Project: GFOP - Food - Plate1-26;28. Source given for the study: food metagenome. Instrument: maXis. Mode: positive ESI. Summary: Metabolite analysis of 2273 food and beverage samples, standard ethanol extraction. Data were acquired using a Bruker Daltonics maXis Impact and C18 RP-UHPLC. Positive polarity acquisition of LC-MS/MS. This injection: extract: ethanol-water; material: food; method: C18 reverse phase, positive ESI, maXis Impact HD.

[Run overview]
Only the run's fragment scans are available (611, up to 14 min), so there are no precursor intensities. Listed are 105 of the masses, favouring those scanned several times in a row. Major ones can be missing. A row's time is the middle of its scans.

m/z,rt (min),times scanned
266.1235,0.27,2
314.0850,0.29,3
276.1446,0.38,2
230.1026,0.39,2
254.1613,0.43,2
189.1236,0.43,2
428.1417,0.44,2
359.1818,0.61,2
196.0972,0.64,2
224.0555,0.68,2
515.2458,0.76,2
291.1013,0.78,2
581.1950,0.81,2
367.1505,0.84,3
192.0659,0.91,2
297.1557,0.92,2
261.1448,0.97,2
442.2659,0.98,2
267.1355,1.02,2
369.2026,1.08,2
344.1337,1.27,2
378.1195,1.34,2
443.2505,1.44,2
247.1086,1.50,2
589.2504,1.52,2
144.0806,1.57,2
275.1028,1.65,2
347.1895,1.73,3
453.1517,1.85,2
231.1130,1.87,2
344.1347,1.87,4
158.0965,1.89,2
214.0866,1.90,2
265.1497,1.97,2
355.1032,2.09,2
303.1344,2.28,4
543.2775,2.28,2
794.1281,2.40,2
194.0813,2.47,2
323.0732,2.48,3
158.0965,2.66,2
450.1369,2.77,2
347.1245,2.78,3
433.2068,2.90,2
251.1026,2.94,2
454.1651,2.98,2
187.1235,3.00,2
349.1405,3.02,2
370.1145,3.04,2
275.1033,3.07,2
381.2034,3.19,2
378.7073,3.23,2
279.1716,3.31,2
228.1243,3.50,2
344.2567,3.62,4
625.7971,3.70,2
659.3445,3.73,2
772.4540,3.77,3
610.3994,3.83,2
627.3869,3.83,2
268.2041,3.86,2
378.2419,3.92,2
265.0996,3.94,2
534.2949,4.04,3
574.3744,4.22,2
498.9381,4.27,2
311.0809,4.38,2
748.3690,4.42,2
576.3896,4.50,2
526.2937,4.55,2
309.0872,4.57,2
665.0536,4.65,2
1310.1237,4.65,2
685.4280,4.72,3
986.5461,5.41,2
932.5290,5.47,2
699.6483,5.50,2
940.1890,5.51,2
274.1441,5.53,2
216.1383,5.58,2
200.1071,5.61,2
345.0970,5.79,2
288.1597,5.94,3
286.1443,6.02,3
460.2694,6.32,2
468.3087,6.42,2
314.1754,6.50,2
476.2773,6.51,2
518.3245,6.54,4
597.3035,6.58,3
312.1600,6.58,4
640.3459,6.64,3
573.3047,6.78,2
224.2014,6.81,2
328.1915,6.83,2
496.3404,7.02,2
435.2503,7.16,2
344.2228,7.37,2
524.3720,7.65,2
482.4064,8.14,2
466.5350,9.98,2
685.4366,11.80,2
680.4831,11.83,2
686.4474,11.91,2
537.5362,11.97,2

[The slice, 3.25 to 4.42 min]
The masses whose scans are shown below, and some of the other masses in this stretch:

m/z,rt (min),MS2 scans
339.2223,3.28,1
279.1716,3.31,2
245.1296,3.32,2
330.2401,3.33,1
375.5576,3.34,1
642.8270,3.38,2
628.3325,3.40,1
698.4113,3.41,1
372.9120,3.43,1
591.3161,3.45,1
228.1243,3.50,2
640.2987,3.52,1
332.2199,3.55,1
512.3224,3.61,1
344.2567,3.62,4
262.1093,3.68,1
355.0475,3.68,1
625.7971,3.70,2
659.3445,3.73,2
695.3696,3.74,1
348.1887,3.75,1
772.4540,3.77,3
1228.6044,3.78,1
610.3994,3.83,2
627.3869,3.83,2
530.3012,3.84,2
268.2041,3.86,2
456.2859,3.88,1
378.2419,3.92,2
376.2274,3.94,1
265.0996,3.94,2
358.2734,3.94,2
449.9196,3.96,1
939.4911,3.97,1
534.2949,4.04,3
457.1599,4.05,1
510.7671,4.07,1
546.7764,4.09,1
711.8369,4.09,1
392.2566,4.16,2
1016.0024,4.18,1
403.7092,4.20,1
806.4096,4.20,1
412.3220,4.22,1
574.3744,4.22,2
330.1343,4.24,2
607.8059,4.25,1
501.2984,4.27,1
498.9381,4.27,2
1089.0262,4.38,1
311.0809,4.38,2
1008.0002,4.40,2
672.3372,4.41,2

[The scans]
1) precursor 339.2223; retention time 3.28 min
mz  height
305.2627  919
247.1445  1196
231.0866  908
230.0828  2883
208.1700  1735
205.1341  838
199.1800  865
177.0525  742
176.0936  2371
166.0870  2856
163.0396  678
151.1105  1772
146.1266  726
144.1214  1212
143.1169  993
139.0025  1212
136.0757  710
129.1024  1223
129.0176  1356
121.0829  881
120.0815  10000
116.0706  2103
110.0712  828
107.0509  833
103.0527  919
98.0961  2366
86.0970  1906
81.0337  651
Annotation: Fragments with one fitting formula: 136.0757 C8H10NO+, 129.1024 C6H13N2O+, 120.0815 C8H10N+, 116.0706 C5H10NO2+, 110.0712 C5H8N3+, 98.0961 C6H12N+, 86.0970 C5H12N+, 81.0337 C5H5O+.

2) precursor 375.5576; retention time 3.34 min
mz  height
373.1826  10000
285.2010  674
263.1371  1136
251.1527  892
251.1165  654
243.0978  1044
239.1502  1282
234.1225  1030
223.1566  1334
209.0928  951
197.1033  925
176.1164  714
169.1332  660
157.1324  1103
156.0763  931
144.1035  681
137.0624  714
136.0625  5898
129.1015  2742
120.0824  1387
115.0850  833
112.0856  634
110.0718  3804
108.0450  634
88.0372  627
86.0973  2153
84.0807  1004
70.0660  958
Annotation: Fragments with one fitting formula: 156.0763 C6H10N3O2+, 108.0450 C6H6NO+, 84.0807 C5H10N+.

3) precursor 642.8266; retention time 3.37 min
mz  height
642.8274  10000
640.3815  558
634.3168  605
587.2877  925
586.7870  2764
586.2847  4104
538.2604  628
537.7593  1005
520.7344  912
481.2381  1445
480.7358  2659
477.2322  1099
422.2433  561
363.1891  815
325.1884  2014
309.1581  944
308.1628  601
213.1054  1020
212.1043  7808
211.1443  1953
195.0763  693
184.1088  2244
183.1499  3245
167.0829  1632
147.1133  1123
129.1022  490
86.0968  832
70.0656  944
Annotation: Fragments with one fitting formula: 147.1133 C6H15N2O2+, 129.1022 C6H13N2O+, 86.0968 C5H12N+, 70.0656 C4H8N+.

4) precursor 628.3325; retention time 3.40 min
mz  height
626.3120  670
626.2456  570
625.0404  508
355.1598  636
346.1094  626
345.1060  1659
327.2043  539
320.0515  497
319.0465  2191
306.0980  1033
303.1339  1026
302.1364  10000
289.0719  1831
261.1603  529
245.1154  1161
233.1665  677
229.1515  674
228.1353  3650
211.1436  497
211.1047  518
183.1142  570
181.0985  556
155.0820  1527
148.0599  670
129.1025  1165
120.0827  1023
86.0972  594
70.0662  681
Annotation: Likely formula C27H45N7O10 ([M+H]+, ion C27H46N7O10+). A better scan would help confirm this.
Peak formulas, by exact mass: m/z 86.0972 C5H12N+; m/z 129.1025 C6H13N2O+; m/z 148.0599 C5H10NO4+; m/z 155.0820 C7H11N2O2+; m/z 211.1047 C5H15N4O5+; m/z 211.1436 C11H19N2O2+; m/z 228.1353 C10H18N3O3+; m/z 245.1154 C11H13N6O+; m/z 261.1603 C15H21N2O2+; m/z 302.1364 C13H16N7O2+; m/z 303.1339 C16H19N2O4+; m/z 355.1598 C14H27O10+

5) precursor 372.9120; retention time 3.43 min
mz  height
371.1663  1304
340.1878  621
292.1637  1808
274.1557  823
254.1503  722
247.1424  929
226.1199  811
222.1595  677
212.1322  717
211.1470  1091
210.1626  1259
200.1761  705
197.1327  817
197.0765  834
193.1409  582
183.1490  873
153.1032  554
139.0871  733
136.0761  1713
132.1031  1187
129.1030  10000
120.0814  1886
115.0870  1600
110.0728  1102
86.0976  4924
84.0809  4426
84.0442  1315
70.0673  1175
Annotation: Fragments with one fitting formula: 139.0871 C7H11N2O+, 136.0761 C8H10NO+, 129.1030 C6H13N2O+, 120.0814 C8H10N+, 115.0870 C5H11N2O+, 84.0809 C5H10N+, 84.0442 C4H6NO+.

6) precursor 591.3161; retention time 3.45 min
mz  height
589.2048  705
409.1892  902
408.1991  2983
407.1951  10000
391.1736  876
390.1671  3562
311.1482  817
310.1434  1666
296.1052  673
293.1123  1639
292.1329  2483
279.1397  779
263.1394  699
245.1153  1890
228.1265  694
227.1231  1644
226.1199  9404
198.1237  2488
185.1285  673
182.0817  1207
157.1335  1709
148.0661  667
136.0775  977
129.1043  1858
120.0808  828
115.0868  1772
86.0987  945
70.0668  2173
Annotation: Likely formula C28H42N6O8 ([M+H]+, ion C28H43N6O8+). Class: Polypeptides.
Peak formulas, by exact mass: m/z 115.0868 C5H11N2O+; m/z 120.0808 C8H10N+; m/z 157.1335 C8H17N2O+; m/z 182.0817 C9H12NO3+; m/z 185.1285 C9H17N2O2+; m/z 198.1237 C9H16N3O2+; m/z 226.1199 C12H18O4+•; m/z 245.1153 C11H13N6O+; m/z 263.1394 C14H19N2O3+; m/z 292.1329 C19H18NO2+; m/z 310.1434 C19H20NO3+; m/z 390.1671 C19H24N3O6+; m/z 391.1736 C17H23N6O5+; m/z 407.1951 C21H29NO7+•
Ranked candidates for C28H42N6O8 [M+H]+: CCC(C)C(NC(=O)C(C)N)C(=O)N1CCCC1C(=O)NC(CCC(N)=O)C(=O)NC(Cc1ccc(O)cc1)C(=O)O (in silico), p=0.08; CC(C)CC(NC(=O)C(C)N)C(=O)N1CCCC1C(=O)NC(CCC(N)=O)C(=O)NC(Cc1ccc(O)cc1)C(=O)O (in silico), p=0.06; other, p=0.86

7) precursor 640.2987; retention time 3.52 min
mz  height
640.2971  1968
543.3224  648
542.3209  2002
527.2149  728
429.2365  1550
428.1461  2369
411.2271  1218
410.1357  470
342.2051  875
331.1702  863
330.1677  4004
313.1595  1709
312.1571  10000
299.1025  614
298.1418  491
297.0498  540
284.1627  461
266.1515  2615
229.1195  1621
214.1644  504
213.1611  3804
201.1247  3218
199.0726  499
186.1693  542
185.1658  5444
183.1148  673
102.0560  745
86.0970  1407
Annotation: Likely formula C25H46N5O12P ([M+H]+, ion C25H47N5O12P+). Class: Carboxylic acids and derivatives.
Peak formulas, by exact mass: m/z 86.0970 C5H12N+; m/z 102.0560 C4H8NO2+; m/z 183.1148 C7H20O3P+; m/z 185.1658 C10H21N2O+; m/z 199.0726 C6H16O5P+; m/z 229.1195 C8H22O5P+; m/z 266.1515 C11H25NO4P+; m/z 299.1025 C16H15N2O4+; m/z 312.1571 C12H27NO6P+; m/z 330.1677 C12H29NO7P+; m/z 527.2149 C24H36N2O9P+; m/z 542.3209 C25H44N5O8+ (loss of H3PO4); m/z 640.2971 precursor

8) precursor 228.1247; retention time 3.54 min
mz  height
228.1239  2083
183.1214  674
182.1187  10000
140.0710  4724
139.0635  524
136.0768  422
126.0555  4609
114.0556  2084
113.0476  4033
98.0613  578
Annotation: Likely formula C11H17NO4 ([M+H]+, ion C11H18NO4+). Class: Carboxylic acids and derivatives.
Peak formulas, by exact mass: m/z 114.0556 C5H8NO2+; m/z 126.0555 C6H8NO2+; m/z 140.0710 C7H10NO2+ (loss of C4H8O2); m/z 182.1187 C10H16NO2+ (loss of CH2O2); m/z 228.1239 precursor
Ranked candidates for C11H17NO4 [M+H]+: 2-(2,6-dioxopiperidin-1-yl)-4-methylpentanoic acid, CC(C)CC(C(=O)O)N1C(=O)CCCC1=O, p=0.14; 2-(2,6-dioxopiperidin-1-yl)-3-methylpentanoic acid, CCC(C)C(C(=O)O)N1C(=O)CCCC1=O, p=0.14; 2-(2,6-dioxopiperidin-1-yl)hexanoic acid, CCCCC(C(=O)O)N1C(=O)CCCC1=O, p=0.08; other, p=0.64

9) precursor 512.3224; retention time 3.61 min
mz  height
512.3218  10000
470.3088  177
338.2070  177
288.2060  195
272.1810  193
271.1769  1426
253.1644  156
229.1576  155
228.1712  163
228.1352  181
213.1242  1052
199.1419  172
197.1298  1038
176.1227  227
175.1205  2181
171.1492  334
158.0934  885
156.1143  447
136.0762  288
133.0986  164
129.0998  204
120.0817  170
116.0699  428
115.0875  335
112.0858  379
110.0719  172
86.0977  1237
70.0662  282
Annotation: Fragments with one fitting formula: 171.1492 C9H19N2O+, 136.0762 C8H10NO+.

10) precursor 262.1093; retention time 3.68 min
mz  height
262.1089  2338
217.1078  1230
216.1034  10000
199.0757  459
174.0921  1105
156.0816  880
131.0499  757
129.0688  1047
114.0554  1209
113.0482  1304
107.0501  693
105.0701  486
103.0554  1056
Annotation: Mass differences fit CH2O2 to 216.1034. Fragments with one fitting formula: 114.0554 C5H8NO2+.

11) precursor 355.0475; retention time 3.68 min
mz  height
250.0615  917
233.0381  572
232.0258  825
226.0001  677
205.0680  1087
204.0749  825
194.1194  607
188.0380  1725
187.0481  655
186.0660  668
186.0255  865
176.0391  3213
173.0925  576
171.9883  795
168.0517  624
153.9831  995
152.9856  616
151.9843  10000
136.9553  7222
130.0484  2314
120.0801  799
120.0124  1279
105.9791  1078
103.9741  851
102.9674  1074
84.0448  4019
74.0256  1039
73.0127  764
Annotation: Fragments with one fitting formula: 84.0448 C4H6NO+.

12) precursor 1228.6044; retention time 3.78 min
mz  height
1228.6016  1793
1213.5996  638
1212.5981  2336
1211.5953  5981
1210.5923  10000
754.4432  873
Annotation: Likely formula C56H93NO28 ([M+H]+, ion C56H94NO28+).

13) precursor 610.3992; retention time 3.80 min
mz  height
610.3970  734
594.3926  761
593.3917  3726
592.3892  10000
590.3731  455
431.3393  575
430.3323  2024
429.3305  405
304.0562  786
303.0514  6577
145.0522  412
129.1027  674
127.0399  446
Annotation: Mass differences fit H2O to 592.3892. Fragments with one fitting formula: 129.1027 C6H13N2O+.

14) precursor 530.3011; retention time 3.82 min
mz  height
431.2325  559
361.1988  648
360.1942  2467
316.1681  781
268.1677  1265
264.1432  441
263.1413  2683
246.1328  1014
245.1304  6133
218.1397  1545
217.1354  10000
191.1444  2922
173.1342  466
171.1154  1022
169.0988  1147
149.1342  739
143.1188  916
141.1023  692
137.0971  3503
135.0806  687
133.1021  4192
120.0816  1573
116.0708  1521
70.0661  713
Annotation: Fragments with one fitting formula: 141.1023 C7H13N2O+, 135.0806 C9H11O+, 116.0708 C5H10NO2+.

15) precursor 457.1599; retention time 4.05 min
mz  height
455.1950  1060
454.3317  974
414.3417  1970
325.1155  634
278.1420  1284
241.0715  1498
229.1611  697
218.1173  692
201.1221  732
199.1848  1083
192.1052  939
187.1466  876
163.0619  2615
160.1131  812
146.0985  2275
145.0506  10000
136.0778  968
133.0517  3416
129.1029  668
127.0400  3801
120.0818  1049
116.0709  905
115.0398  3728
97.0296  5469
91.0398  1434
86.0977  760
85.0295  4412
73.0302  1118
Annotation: Fragments with one fitting formula: 129.1029 C6H13N2O+, 116.0709 C5H10NO2+.

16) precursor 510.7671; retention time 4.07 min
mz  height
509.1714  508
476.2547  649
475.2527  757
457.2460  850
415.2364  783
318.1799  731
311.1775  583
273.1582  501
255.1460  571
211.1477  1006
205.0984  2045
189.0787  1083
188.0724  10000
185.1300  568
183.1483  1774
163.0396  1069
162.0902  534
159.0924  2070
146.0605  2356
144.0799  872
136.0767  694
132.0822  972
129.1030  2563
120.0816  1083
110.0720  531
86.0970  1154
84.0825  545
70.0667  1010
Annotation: Fragments with one fitting formula: 159.0924 C10H11N2+, 86.0970 C5H12N+.

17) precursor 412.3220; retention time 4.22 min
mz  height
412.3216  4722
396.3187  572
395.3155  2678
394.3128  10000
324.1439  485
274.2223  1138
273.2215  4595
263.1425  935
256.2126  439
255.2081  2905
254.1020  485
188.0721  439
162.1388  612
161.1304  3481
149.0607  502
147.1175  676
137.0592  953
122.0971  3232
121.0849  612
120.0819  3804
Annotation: Fragments with one fitting formula: 147.1175 C11H15+, 122.0971 C8H12N+.

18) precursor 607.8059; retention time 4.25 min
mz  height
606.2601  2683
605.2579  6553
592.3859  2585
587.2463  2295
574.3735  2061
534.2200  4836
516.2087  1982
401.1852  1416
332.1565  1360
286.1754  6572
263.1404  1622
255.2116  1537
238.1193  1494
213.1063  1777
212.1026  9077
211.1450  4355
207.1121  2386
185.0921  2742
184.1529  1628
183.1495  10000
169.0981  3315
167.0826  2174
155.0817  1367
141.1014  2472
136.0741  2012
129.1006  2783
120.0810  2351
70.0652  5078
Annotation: Fragments with one fitting formula: 155.0817 C7H11N2O2+, 120.0810 C8H10N+, 70.0652 C4H8N+.

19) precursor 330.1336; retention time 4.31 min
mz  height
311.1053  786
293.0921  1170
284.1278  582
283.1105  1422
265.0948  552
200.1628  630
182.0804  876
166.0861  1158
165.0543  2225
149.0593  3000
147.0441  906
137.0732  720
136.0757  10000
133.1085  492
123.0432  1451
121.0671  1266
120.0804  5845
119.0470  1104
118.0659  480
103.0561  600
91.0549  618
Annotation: [M+H]+ of C18H19NO5; a weak lead is O=C(O)C(Cc1ccccc1)NC(Cc1ccc(O)cc1)C(=O)O or something close to it. Class: Carboxylic acids and derivatives.
Peak formulas, by exact mass: m/z 91.0549 C7H7+; m/z 118.0659 C8H8N+; m/z 120.0804 C8H10N+; m/z 123.0432 C7H7O2+; m/z 136.0757 C8H10NO+; m/z 147.0441 C9H7O2+; m/z 149.0593 C9H9O2+; m/z 165.0543 C9H9O3+; m/z 166.0861 C9H12NO2+; m/z 182.0804 C9H12NO3+; m/z 284.1278 C17H18NO3+ (loss of CH2O2)
Ranked candidates for C18H19NO5 [M+H]+: O=C(O)C(Cc1ccccc1)NC(Cc1ccc(O)cc1)C(=O)O, p=0.32; Beta-phenyllactoyl-tyr-oh, O=C(NC(Cc1ccc(O)cc1)C(=O)O)C(O)Cc1ccccc1, p=0.05; other, p=0.63

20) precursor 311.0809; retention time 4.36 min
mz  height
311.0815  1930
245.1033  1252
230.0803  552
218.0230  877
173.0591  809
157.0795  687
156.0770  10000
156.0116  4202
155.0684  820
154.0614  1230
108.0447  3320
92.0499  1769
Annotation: The ion is C12H15N4O4S+. Class: Benzene and substituted derivatives.
Peak formulas, by exact mass: m/z 92.0499 C6H6N+; m/z 108.0447 C6H6NO+; m/z 154.0614 C6H8N3O2+; m/z 156.0116 C6H6NO2S+; m/z 156.0770 C6H10N3O2+; m/z 218.0230 C6H8N3O4S+ (loss of C6H7N); m/z 245.1033 C12H13N4O2+ (loss of H2O2S); m/z 311.0815 precursor

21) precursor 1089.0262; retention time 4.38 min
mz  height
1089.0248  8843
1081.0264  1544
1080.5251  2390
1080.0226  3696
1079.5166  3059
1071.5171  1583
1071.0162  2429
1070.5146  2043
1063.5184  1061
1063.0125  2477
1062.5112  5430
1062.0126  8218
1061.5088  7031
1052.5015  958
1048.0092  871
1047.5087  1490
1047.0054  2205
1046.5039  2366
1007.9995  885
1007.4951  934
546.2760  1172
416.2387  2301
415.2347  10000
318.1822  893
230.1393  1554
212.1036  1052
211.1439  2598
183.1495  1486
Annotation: Mass differences fit H2O to 1071.0162, HCN to 1062.0126.

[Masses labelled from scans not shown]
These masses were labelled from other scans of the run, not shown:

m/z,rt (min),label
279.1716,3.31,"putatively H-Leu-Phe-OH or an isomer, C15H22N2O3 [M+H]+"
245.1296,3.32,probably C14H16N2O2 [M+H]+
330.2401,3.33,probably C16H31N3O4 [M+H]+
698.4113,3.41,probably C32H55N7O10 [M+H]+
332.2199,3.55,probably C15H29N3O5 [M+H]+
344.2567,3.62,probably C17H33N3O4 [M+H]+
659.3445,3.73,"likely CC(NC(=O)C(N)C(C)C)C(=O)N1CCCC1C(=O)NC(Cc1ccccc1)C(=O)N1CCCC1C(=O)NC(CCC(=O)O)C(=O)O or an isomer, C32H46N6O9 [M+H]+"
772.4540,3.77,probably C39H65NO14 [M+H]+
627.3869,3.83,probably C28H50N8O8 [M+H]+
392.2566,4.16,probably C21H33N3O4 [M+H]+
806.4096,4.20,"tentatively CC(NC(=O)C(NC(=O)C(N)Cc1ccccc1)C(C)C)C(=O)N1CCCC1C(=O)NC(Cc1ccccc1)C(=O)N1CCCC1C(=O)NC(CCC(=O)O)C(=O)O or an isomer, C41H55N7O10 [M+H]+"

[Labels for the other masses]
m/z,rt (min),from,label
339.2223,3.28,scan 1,no label
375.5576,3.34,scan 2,no label
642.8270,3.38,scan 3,no label
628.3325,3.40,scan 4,probably C27H45N7O10 [M+H]+
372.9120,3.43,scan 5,no label
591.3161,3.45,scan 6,probably C28H42N6O8 [M+H]+
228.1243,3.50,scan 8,probably C11H17NO4 [M+H]+
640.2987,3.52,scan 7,probably C25H46N5O12P [M+H]+
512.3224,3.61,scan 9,no label
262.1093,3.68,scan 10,no label
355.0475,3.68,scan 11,no label
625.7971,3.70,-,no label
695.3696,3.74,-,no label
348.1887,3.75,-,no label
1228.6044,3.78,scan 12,probably C56H93NO28 [M+H]+
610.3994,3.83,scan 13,no label
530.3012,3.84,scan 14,no label
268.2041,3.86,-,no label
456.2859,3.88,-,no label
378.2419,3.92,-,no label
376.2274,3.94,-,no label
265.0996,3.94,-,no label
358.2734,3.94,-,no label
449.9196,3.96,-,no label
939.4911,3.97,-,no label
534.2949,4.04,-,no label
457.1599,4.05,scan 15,no label
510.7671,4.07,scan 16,no label
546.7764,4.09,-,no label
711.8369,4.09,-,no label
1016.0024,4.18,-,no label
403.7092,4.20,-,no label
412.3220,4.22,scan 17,no label
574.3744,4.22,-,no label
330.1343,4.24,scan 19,"tentatively O=C(O)C(Cc1ccccc1)NC(Cc1ccc(O)cc1)C(=O)O or an isomer, C18H19NO5 [M+H]+"
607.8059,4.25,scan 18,no label
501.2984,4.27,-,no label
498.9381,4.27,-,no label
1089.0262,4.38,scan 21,no label
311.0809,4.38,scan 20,C12H15N4O4S+
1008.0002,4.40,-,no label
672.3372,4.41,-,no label